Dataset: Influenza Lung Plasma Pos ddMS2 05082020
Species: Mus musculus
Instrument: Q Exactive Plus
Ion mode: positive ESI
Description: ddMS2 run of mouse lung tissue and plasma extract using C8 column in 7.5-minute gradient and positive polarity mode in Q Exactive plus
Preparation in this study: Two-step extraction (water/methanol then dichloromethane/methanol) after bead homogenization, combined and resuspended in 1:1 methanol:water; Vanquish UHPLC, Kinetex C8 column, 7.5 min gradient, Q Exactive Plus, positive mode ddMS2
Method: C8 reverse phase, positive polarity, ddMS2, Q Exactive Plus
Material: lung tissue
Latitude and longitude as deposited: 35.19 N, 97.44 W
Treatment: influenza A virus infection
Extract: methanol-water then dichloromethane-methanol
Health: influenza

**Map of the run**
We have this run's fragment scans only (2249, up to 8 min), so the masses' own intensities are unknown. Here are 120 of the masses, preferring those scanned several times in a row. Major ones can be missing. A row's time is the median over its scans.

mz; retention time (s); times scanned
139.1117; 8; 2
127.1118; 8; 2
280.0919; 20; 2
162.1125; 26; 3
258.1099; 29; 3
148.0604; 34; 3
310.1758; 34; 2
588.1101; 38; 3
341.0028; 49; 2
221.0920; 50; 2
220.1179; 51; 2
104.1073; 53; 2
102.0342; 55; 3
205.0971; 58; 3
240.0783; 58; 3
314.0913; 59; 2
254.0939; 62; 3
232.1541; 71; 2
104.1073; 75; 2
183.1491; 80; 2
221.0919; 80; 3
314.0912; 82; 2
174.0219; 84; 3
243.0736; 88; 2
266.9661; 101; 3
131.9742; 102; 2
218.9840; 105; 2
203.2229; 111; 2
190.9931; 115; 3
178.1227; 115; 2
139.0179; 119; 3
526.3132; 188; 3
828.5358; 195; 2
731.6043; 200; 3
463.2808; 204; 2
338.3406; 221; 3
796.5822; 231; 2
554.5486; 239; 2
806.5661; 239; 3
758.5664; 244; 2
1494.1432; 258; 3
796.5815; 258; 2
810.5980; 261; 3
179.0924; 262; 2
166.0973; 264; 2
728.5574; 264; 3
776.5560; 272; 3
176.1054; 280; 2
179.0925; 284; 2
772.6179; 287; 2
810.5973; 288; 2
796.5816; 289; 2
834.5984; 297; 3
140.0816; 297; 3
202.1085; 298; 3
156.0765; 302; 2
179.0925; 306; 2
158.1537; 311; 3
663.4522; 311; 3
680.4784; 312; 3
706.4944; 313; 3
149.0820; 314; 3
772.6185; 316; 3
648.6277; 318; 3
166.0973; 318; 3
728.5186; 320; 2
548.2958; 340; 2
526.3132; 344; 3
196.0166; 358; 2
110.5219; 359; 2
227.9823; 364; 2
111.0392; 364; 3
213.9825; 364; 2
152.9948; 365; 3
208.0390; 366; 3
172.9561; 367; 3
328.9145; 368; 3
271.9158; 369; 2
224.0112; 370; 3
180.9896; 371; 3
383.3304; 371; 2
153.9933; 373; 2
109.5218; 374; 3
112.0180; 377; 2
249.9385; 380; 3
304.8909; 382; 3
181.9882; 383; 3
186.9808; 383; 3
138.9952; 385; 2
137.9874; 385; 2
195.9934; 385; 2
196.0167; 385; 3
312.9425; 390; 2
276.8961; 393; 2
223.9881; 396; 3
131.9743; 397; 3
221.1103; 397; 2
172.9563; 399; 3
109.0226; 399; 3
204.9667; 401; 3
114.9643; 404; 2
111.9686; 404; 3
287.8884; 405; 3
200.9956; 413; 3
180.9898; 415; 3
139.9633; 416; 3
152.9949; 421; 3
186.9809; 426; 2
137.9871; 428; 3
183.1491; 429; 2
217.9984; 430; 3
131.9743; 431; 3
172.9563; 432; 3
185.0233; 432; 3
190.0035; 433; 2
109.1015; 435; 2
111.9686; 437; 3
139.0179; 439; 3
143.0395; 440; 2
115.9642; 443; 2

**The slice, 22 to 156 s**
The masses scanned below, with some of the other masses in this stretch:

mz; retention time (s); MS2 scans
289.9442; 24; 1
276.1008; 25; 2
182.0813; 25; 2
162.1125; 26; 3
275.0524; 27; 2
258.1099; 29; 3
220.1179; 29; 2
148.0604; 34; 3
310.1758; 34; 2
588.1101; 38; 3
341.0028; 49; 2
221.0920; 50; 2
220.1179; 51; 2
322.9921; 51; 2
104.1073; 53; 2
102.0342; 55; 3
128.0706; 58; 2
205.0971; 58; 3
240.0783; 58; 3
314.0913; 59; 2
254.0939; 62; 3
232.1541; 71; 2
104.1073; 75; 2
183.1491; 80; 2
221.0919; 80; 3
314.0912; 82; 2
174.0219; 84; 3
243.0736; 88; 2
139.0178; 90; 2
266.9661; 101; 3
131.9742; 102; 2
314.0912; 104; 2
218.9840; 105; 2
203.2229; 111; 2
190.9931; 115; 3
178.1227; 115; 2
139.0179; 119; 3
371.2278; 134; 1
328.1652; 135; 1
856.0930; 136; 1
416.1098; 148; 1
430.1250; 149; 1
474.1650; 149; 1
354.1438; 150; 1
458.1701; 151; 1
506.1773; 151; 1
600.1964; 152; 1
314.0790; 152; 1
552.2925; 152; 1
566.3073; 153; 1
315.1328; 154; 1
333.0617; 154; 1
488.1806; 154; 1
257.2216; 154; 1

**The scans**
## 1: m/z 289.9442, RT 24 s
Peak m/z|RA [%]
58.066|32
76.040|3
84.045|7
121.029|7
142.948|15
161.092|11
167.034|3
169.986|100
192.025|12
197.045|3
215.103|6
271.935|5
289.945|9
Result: By mass alone: 84.045 C4H6NO+, 58.066 C3H8N+.

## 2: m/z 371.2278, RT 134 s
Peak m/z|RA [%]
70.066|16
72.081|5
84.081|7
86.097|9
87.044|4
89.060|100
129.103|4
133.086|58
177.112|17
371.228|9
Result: Candidate ion formulas, none certain: C17H31N4O5+, score 0.42. By mass alone: 89.060 C4H9O2+, 86.097 C5H12N+, 84.081 C5H10N+, 72.081 C4H10N+, 70.066 C4H8N+. Possible markers: 89.060 (polyethylene glycol unit), 70.066 (proline immonium).

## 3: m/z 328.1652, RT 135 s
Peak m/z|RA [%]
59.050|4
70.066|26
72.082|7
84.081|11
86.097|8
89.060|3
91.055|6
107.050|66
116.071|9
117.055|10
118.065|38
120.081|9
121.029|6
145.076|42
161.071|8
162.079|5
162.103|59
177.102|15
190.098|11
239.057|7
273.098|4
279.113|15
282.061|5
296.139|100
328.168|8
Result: Ion formula probably C18H22N3O3+. This ion alone may not settle the call.
Peak formulas, by exact mass: 70.066 = C4H8N+ | 72.082 = C4H10N+ | 84.081 = C5H10N+ | 86.097 = C5H12N+ | 91.055 = C7H7+ | 107.050 = C7H7O+ | 116.071 = C5H10NO2+ | 117.055 = C5H9O3+ | 118.065 = C8H8N+ | 120.081 = C8H10N+ | 121.029 = C7H5O2+ | 145.076 = C9H9N2+ | 161.071 = C9H9N2O+ | 162.103 = C9H12N3+ | 177.102 = C10H13N2O+ | 190.098 = C10H12N3O+ | 279.113 = C17H15N2O2+ | 296.139 = C17H18N3O2+ (CH4O lost) | 328.168 = precursor

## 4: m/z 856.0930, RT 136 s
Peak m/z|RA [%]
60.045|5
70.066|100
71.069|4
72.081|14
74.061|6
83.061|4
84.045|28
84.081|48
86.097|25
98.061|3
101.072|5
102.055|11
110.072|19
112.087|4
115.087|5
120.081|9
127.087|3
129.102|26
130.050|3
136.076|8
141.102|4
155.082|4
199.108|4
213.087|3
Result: By mass alone: 120.081 C8H10N+, 115.087 C5H11N2O+, 110.072 C5H8N3+, 102.055 C4H8NO2+, 86.097 C5H12N+, 84.081 C5H10N+, 84.045 C4H6NO+, 74.061 C3H8NO+, 72.081 C4H10N+, 70.066 C4H8N+. Possible markers: 110.072 (histidine immonium), 86.097 (leucine or isoleucine immonium), 84.081 (lysine or pipecolate immonium).

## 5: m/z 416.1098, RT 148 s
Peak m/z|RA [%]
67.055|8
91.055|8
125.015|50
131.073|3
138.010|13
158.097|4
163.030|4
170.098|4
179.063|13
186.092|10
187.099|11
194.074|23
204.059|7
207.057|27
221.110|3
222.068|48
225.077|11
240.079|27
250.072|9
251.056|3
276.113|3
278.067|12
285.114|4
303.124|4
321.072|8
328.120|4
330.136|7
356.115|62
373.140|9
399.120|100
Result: C18H23ClNO8+; most likely C18H22ClNO8 as [M+H]+. No structure assigned. Class: Organooxygen compounds. A better scan would help confirm this.
Peak formulas, by exact mass: 67.055 = C5H7+ | 91.055 = C7H7+ | 125.015 = C7H6Cl+ | 138.010 = C7H5ClN+ | 179.063 = C11H12Cl+ | 186.092 = C12H12NO+ | 187.099 = C12H13NO+• | 194.074 = C11H13ClN+ | 204.059 = C12H11ClN+ | 222.068 = C12H13ClNO+ | 225.077 = C11H13O5+ | 240.079 = C12H15ClNO2+ | 250.072 = C12H12NO5+ | 278.067 = C13H12NO6+ | 285.114 = C17H17O4+ | 328.120 = C18H18NO5+ | 330.136 = C18H20NO5+
Possible structures for C18H22ClNO8 [M+H]+ (probability): O=C(O)C1OC(ONC2(c3ccccc3Cl)CCCCC2=O)C(O)C(O)C1O (in silico): 0.17 | something else: 0.83

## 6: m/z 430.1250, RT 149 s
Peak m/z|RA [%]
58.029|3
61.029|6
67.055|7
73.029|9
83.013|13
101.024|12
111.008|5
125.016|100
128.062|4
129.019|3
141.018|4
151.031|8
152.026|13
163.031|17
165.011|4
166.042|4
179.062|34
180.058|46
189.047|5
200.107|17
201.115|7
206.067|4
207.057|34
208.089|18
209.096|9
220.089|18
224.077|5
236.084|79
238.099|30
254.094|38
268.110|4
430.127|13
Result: C19H25ClNO8+; most likely C19H24ClNO8 as [M+H]+. No structure assigned.
Peak formulas, by exact mass: 61.029 = C2H5O2+ | 67.055 = C5H7+ | 73.029 = C3H5O2+ | 83.013 = C4H3O2+ | 101.024 = C4H5O3+ | 111.008 = C5H3O3+ | 125.016 = C7H6Cl+ | 141.018 = C6H5O4+ | 151.031 = C9H8Cl+ | 152.026 = C8H7ClN+ | 163.031 = C10H8Cl+ | 179.062 = C11H12Cl+ | 180.058 = C10H11ClN+ | 189.047 = C12H10Cl+ | 200.107 = C13H14NO+ | 207.057 = C12H12ClO+ | 208.089 = C12H15ClN+ | 209.096 = C15H13O+ | 220.089 = C13H15ClN+ | 224.077 = C7H14NO7+ | 236.084 = C13H15ClNO+ | 238.099 = C13H17ClNO+ | 254.094 = C13H17ClNO2+ | 268.110 = C14H19ClNO2+ | 430.127 = precursor
Possible structures for C19H24ClNO8 [M+H]+ (probability): CN(OC1OC(C(=O)O)C(O)C(O)C1O)C1(c2ccccc2Cl)CCCCC1=O (in silico): 0.15 | something else: 0.85

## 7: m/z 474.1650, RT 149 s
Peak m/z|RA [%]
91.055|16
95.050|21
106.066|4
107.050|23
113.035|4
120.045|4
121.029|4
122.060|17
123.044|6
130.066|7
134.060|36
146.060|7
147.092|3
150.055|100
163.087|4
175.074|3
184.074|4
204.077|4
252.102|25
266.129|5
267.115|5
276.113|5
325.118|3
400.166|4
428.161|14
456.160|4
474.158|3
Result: Ion formula probably C26H24N3O6+.
Peak formulas, by exact mass: 91.055 = C7H7+ | 95.050 = C6H7O+ | 107.050 = C7H7O+ | 121.029 = C7H5O2+ | 122.060 = C7H8NO+ | 123.044 = C7H7O2+ | 130.066 = C9H8N+ | 134.060 = C8H8NO+ | 146.060 = C9H8NO+ | 150.055 = C8H8NO2+ | 163.087 = C9H11N2O+ | 252.102 = C16H14NO2+ | 266.129 = C16H16N3O+ | 267.115 = C16H15N2O2+ | 276.113 = C17H14N3O+ | 428.161 = C25H22N3O4+ (CH2O2 lost)

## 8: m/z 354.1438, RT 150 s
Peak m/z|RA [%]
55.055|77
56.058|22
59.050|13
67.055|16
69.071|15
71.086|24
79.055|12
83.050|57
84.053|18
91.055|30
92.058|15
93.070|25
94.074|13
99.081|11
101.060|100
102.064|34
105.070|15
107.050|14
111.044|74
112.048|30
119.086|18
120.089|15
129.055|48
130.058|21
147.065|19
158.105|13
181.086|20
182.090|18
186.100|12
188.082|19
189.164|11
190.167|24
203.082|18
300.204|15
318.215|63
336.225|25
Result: C19H20N3O4+; most likely C19H19N3O4 as [M+H]+. No structure assigned. A better scan would help confirm this.
Peak formulas, by exact mass: 55.055 = C4H7+ | 59.050 = C3H7O+ | 67.055 = C5H7+ | 69.071 = C5H9+ | 71.086 = C5H11+ | 79.055 = C6H7+ | 83.050 = C5H7O+ | 91.055 = C7H7+ | 93.070 = C7H9+ | 99.081 = C6H11O+ | 101.060 = C5H9O2+ | 105.070 = C8H9+ | 107.050 = C7H7O+ | 111.044 = C6H7O2+ | 119.086 = C9H11+ | 129.055 = C6H9O3+ | 147.065 = C6H11O4+ | 181.086 = C10H13O3+ | 188.082 = C10H10N3O+ | 203.082 = C11H11N2O2+

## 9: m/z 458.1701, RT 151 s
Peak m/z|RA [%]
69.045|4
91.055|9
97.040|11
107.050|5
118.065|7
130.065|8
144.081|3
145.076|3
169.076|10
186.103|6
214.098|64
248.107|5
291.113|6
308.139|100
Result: Ion formula probably C26H24N3O5+.
Peak formulas, by exact mass: 91.055 = C7H7+ | 97.040 = C4H5N2O+ | 107.050 = C7H7O+ | 118.065 = C8H8N+ | 130.065 = C9H8N+ | 169.076 = C11H9N2+ | 186.103 = C11H12N3+ | 214.098 = C12H12N3O+ | 248.107 = C17H14NO+ | 291.113 = C18H15N2O2+ | 308.139 = C18H18N3O2+

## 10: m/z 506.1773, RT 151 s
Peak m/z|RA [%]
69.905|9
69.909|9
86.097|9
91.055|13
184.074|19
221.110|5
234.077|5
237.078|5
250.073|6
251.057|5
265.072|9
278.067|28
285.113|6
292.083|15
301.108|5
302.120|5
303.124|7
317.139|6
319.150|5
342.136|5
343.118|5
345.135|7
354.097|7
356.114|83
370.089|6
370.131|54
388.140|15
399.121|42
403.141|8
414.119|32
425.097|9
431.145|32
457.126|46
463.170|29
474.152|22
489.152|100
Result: Candidate ion formulas, none certain: C23H28N3O10+, score 0.51. If C23H28N3O10+: assigned product ions: 489.152 C23H25N2O10+, 474.152 C22H24N3O9+, 457.126 C22H21N2O9+, 431.145 C21H23N2O8+, 414.119 C21H20NO8+, 403.141 C21H23O8+, 399.121 C20H19N2O7+, 388.140 C20H22NO7+, 370.131 C20H20NO6+, 370.089 C14H16N3O9+, 356.114 C19H18NO6+, 345.135 C19H21O6+, 343.118 C19H19O6+, 342.136 C19H20NO5+, 319.150 C13H23N2O7+, 317.139 C18H21O5+, 303.124 C17H19O5+, 301.108 C17H17O5+, 292.083 C14H14NO6+, 285.113 C17H17O4+, 278.067 C13H12NO6+, 265.072 C13H13O6+, 251.057 C12H11O6+, 250.073 C12H12NO5+, 234.077 C12H12NO4+, 91.055 C7H7+, 86.097 C5H12N+. Precursor loses NH3 to 489.152.

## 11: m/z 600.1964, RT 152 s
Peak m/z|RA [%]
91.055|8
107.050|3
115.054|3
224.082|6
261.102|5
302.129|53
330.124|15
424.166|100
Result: [M+H]+ of C32H29N3O9; a weak lead is O=C(O)C1OC(Oc2c(Cc3ccc(O)cc3)nc3c(Cc4ccccc4)nc(-c4ccc(O)cc4)cn23)C(O)C(O)C1O or something close to it.
Peak formulas, by exact mass: 91.055 = C7H7+ | 224.082 = C13H10N3O+ | 261.102 = C17H13N2O+ | 302.129 = C19H16N3O+ | 330.124 = C20H16N3O2+ | 424.166 = C26H22N3O3+
Possible structures for C32H29N3O9 [M+H]+ (probability): O=C(O)C1OC(Oc2c(Cc3ccc(O)cc3)nc3c(Cc4ccccc4)nc(-c4ccc(O)cc4)cn23)C(O)C(O)C1O: 0.39 | something else: 0.61

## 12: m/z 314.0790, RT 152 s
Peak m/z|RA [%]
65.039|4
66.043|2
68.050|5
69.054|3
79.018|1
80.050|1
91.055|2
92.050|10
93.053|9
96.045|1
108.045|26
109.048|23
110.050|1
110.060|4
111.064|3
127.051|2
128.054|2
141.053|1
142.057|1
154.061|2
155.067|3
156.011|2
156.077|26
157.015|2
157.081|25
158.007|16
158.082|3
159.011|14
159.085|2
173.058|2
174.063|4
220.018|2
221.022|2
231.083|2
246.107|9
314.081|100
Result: By mass alone: 156.077 C6H10N3O2+, 154.061 C6H8N3O2+, 127.051 C5H7N2O2+, 108.045 C6H6NO+, 92.050 C6H6N+, 91.055 C7H7+, 68.050 C4H6N+, 65.039 C5H5+.

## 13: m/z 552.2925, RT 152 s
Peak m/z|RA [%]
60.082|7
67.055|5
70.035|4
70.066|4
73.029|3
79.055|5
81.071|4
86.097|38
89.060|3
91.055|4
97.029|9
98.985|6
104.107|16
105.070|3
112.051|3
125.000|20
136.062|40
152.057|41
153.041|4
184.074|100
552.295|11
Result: By mass alone: 104.107 C5H14NO+, 97.029 C5H5O2+, 86.097 C5H12N+, 60.082 C3H10N+. Possible markers: 104.107 (choline).

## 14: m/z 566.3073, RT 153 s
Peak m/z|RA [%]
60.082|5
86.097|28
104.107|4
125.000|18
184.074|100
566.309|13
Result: Ion formula probably C24H50NNaO10P+. This ion alone may not settle the call.
Peak formulas, by exact mass: 60.082 = C3H10N+ | 86.097 = C5H12N+ | 566.309 = precursor

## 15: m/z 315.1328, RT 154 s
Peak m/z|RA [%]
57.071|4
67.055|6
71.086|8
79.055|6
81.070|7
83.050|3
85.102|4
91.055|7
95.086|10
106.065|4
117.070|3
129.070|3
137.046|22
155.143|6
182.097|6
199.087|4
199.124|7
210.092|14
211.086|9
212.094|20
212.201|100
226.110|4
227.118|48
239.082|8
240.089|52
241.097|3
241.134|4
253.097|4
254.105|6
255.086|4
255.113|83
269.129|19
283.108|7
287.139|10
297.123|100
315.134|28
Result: C17H19N2O4+; most likely C17H18N2O4 as [M+H]+. No structure assigned.
Peak formulas, by exact mass: 57.071 = C4H9+ | 67.055 = C5H7+ | 71.086 = C5H11+ | 79.055 = C6H7+ | 81.070 = C6H9+ | 85.102 = C6H13+ | 91.055 = C7H7+ | 95.086 = C7H11+ | 106.065 = C7H8N+ | 182.097 = C13H12N+ | 199.087 = C12H11N2O+ | 199.124 = C13H15N2+ | 210.092 = C14H12NO+ | 212.094 = C13H12N2O+• | 227.118 = C14H15N2O+ (C3H4O3 lost) | 239.082 = C14H11N2O2+ (C3H8O2 lost) | 240.089 = C14H12N2O2+• | 241.134 = C15H17N2O+ (C2H2O3 lost) | 253.097 = C15H13N2O2+ (C2H6O2 lost) | 255.113 = C15H15N2O2+ (C2H4O2 lost) | 269.129 = C16H17N2O2+ (CH2O2 lost) | 283.108 = C16H15N2O3+ (CH4O lost) | 287.139 = C16H19N2O3+ (CO lost) | 297.123 = C17H17N2O3+ (H2O lost) | 315.134 = precursor
Possible structures for C17H18N2O4 [M+H]+ (probability): C=CC1=C(C)C(=O)NC1=Cc1[nH]c(C=O)c(CCC(=O)O)c1C: 0.26 | C=CC1=C(C)C(=Cc2[nH]c(C=O)c(CCC(=O)O)c2C)NC1=O: 0.18 | something else: 0.56

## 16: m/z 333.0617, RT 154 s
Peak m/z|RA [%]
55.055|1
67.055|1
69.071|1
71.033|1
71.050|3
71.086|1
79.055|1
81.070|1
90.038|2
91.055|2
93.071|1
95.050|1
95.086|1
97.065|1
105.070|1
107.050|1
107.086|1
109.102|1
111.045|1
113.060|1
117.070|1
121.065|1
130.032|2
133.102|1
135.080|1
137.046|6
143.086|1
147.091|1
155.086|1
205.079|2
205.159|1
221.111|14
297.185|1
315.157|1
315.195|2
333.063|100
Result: By mass alone: 117.070 C9H9+, 111.045 C6H7O2+, 107.086 C8H11+, 105.070 C8H9+, 97.065 C6H9O+, 95.086 C7H11+, 95.050 C6H7O+, 93.071 C7H9+, 91.055 C7H7+, 81.070 C6H9+, 79.055 C6H7+, 71.086 C5H11+, 71.050 C4H7O+, 67.055 C5H7+.

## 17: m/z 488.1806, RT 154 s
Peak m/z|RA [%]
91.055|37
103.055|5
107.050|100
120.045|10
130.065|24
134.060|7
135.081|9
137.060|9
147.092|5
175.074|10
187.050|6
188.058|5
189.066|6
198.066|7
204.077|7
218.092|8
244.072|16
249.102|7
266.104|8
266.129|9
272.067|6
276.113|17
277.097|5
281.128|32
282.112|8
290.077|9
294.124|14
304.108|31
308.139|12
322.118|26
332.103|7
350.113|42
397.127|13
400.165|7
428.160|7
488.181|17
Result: C27H26N3O6+; most likely C27H25N3O6 as [M+H]+. No structure assigned.
Peak formulas, by exact mass: 91.055 = C7H7+ | 103.055 = C8H7+ | 107.050 = C7H7O+ | 120.045 = C7H6NO+ | 130.065 = C9H8N+ | 134.060 = C8H8NO+ | 135.081 = C9H11O+ | 137.060 = C8H9O2+ | 147.092 = C9H11N2+ | 187.050 = C10H7N2O2+ | 189.066 = C10H9N2O2+ | 198.066 = C11H8N3O+ | 204.077 = C10H10N3O2+ | 218.092 = C11H12N3O2+ | 244.072 = C12H10N3O3+ | 266.104 = C13H16NO5+ | 266.129 = C16H16N3O+ | 272.067 = C13H10N3O4+ | 276.113 = C17H14N3O+ | 281.128 = C17H17N2O2+ | 282.112 = C17H16NO3+ | 290.077 = C13H12N3O5+ | 294.124 = C17H16N3O2+ | 304.108 = C18H14N3O2+ | 308.139 = C18H18N3O2+ | 322.118 = C18H16N3O3+ | 332.103 = C19H14N3O3+ | 350.113 = C19H16N3O4+ | 397.127 = C20H19N3O6+• | 428.160 = C25H22N3O4+ (C2H4O2 lost) | 488.181 = precursor

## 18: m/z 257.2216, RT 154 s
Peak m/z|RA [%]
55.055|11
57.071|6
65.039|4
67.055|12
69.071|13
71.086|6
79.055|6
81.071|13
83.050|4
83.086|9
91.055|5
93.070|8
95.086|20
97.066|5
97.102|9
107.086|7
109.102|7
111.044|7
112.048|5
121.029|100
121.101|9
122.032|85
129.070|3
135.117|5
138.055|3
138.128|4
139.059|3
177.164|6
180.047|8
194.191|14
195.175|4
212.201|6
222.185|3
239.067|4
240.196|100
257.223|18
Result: Ion formula probably C14H29N2O2+.
Peak formulas, by exact mass: 55.055 = C4H7+ | 57.071 = C4H9+ | 67.055 = C5H7+ | 69.071 = C5H9+ | 71.086 = C5H11+ | 79.055 = C6H7+ | 81.071 = C6H9+ | 83.050 = C5H7O+ | 83.086 = C6H11+ | 91.055 = C7H7+ | 93.070 = C7H9+ | 95.086 = C7H11+ | 97.066 = C6H9O+ | 97.102 = C7H13+ | 107.086 = C8H11+ | 109.102 = C8H13+ | 111.044 = C6H7O2+ | 121.101 = C9H13+ | 135.117 = C10H15+ | 177.164 = C13H21+ | 194.191 = C13H24N+ (CH5NO2 lost) | 212.201 = C13H26NO+ (CH3NO lost) | 240.196 = C14H26NO2+ (NH3 lost) | 257.223 = precursor
Possible structures for C14H28N2O2 [M+H]+ (probability): tetradecanediamide, NC(=O)CCCCCCCCCCCCC(N)=O: 0.46 | something else: 0.54

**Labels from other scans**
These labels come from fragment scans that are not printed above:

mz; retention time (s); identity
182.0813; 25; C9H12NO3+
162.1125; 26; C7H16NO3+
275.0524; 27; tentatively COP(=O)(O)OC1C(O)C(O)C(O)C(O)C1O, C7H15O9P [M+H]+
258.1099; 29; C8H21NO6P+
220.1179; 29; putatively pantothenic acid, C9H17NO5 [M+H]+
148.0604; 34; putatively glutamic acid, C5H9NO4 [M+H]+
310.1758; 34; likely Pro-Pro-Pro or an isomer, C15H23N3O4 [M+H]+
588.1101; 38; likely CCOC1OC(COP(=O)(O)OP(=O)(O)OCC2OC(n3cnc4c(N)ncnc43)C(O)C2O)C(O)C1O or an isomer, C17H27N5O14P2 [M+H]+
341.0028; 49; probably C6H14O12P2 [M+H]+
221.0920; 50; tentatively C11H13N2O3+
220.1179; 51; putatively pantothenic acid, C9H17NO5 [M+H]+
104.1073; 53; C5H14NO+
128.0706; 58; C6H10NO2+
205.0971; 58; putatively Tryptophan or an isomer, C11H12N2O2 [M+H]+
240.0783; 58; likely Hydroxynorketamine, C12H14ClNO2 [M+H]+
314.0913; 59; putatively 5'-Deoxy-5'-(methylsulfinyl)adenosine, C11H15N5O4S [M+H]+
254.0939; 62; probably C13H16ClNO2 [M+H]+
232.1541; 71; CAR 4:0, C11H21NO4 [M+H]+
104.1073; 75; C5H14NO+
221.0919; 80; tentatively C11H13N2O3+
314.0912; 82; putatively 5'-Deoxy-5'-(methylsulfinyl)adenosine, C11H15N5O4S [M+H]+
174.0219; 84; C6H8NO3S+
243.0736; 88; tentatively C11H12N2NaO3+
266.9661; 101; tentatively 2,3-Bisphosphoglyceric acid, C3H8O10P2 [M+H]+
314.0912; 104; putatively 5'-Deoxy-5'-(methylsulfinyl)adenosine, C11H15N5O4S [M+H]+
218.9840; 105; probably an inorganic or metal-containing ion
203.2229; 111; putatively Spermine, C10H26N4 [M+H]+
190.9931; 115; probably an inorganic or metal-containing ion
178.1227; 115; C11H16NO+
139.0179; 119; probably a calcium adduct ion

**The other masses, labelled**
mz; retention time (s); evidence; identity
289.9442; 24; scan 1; not assigned
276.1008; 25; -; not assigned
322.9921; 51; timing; probably [M+H-H2O]+ of the molecule that gives 341.0028 (C6H14O12P2)
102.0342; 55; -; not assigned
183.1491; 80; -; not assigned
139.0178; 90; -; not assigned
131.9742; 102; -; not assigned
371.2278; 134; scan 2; not assigned
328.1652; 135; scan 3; tentatively C18H22N3O3+
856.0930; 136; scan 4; not assigned
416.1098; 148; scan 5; probably C18H22ClNO8 [M+H]+
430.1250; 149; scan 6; probably C19H24ClNO8 [M+H]+
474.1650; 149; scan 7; tentatively C26H24N3O6+
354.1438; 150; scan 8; probably C19H19N3O4 [M+H]+
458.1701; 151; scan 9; tentatively C26H24N3O5+
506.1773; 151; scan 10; not assigned
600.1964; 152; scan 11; tentatively O=C(O)C1OC(Oc2c(Cc3ccc(O)cc3)nc3c(Cc4ccccc4)nc(-c4ccc(O)cc4)cn23)C(O)C(O)C1O or an isomer, C32H29N3O9 [M+H]+
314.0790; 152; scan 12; not assigned
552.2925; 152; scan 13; not assigned
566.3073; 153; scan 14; tentatively C24H50NNaO10P+
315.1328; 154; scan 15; probably C17H18N2O4 [M+H]+
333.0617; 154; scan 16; not assigned
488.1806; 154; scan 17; probably C27H25N3O6 [M+H]+
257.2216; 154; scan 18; tentatively C14H29N2O2+

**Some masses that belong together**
- At 49 s, 2 masses probably come from one molecule, C6H14O12P2: 341.0028 [M+H]+ and 322.9921 [M+H-H2O]+.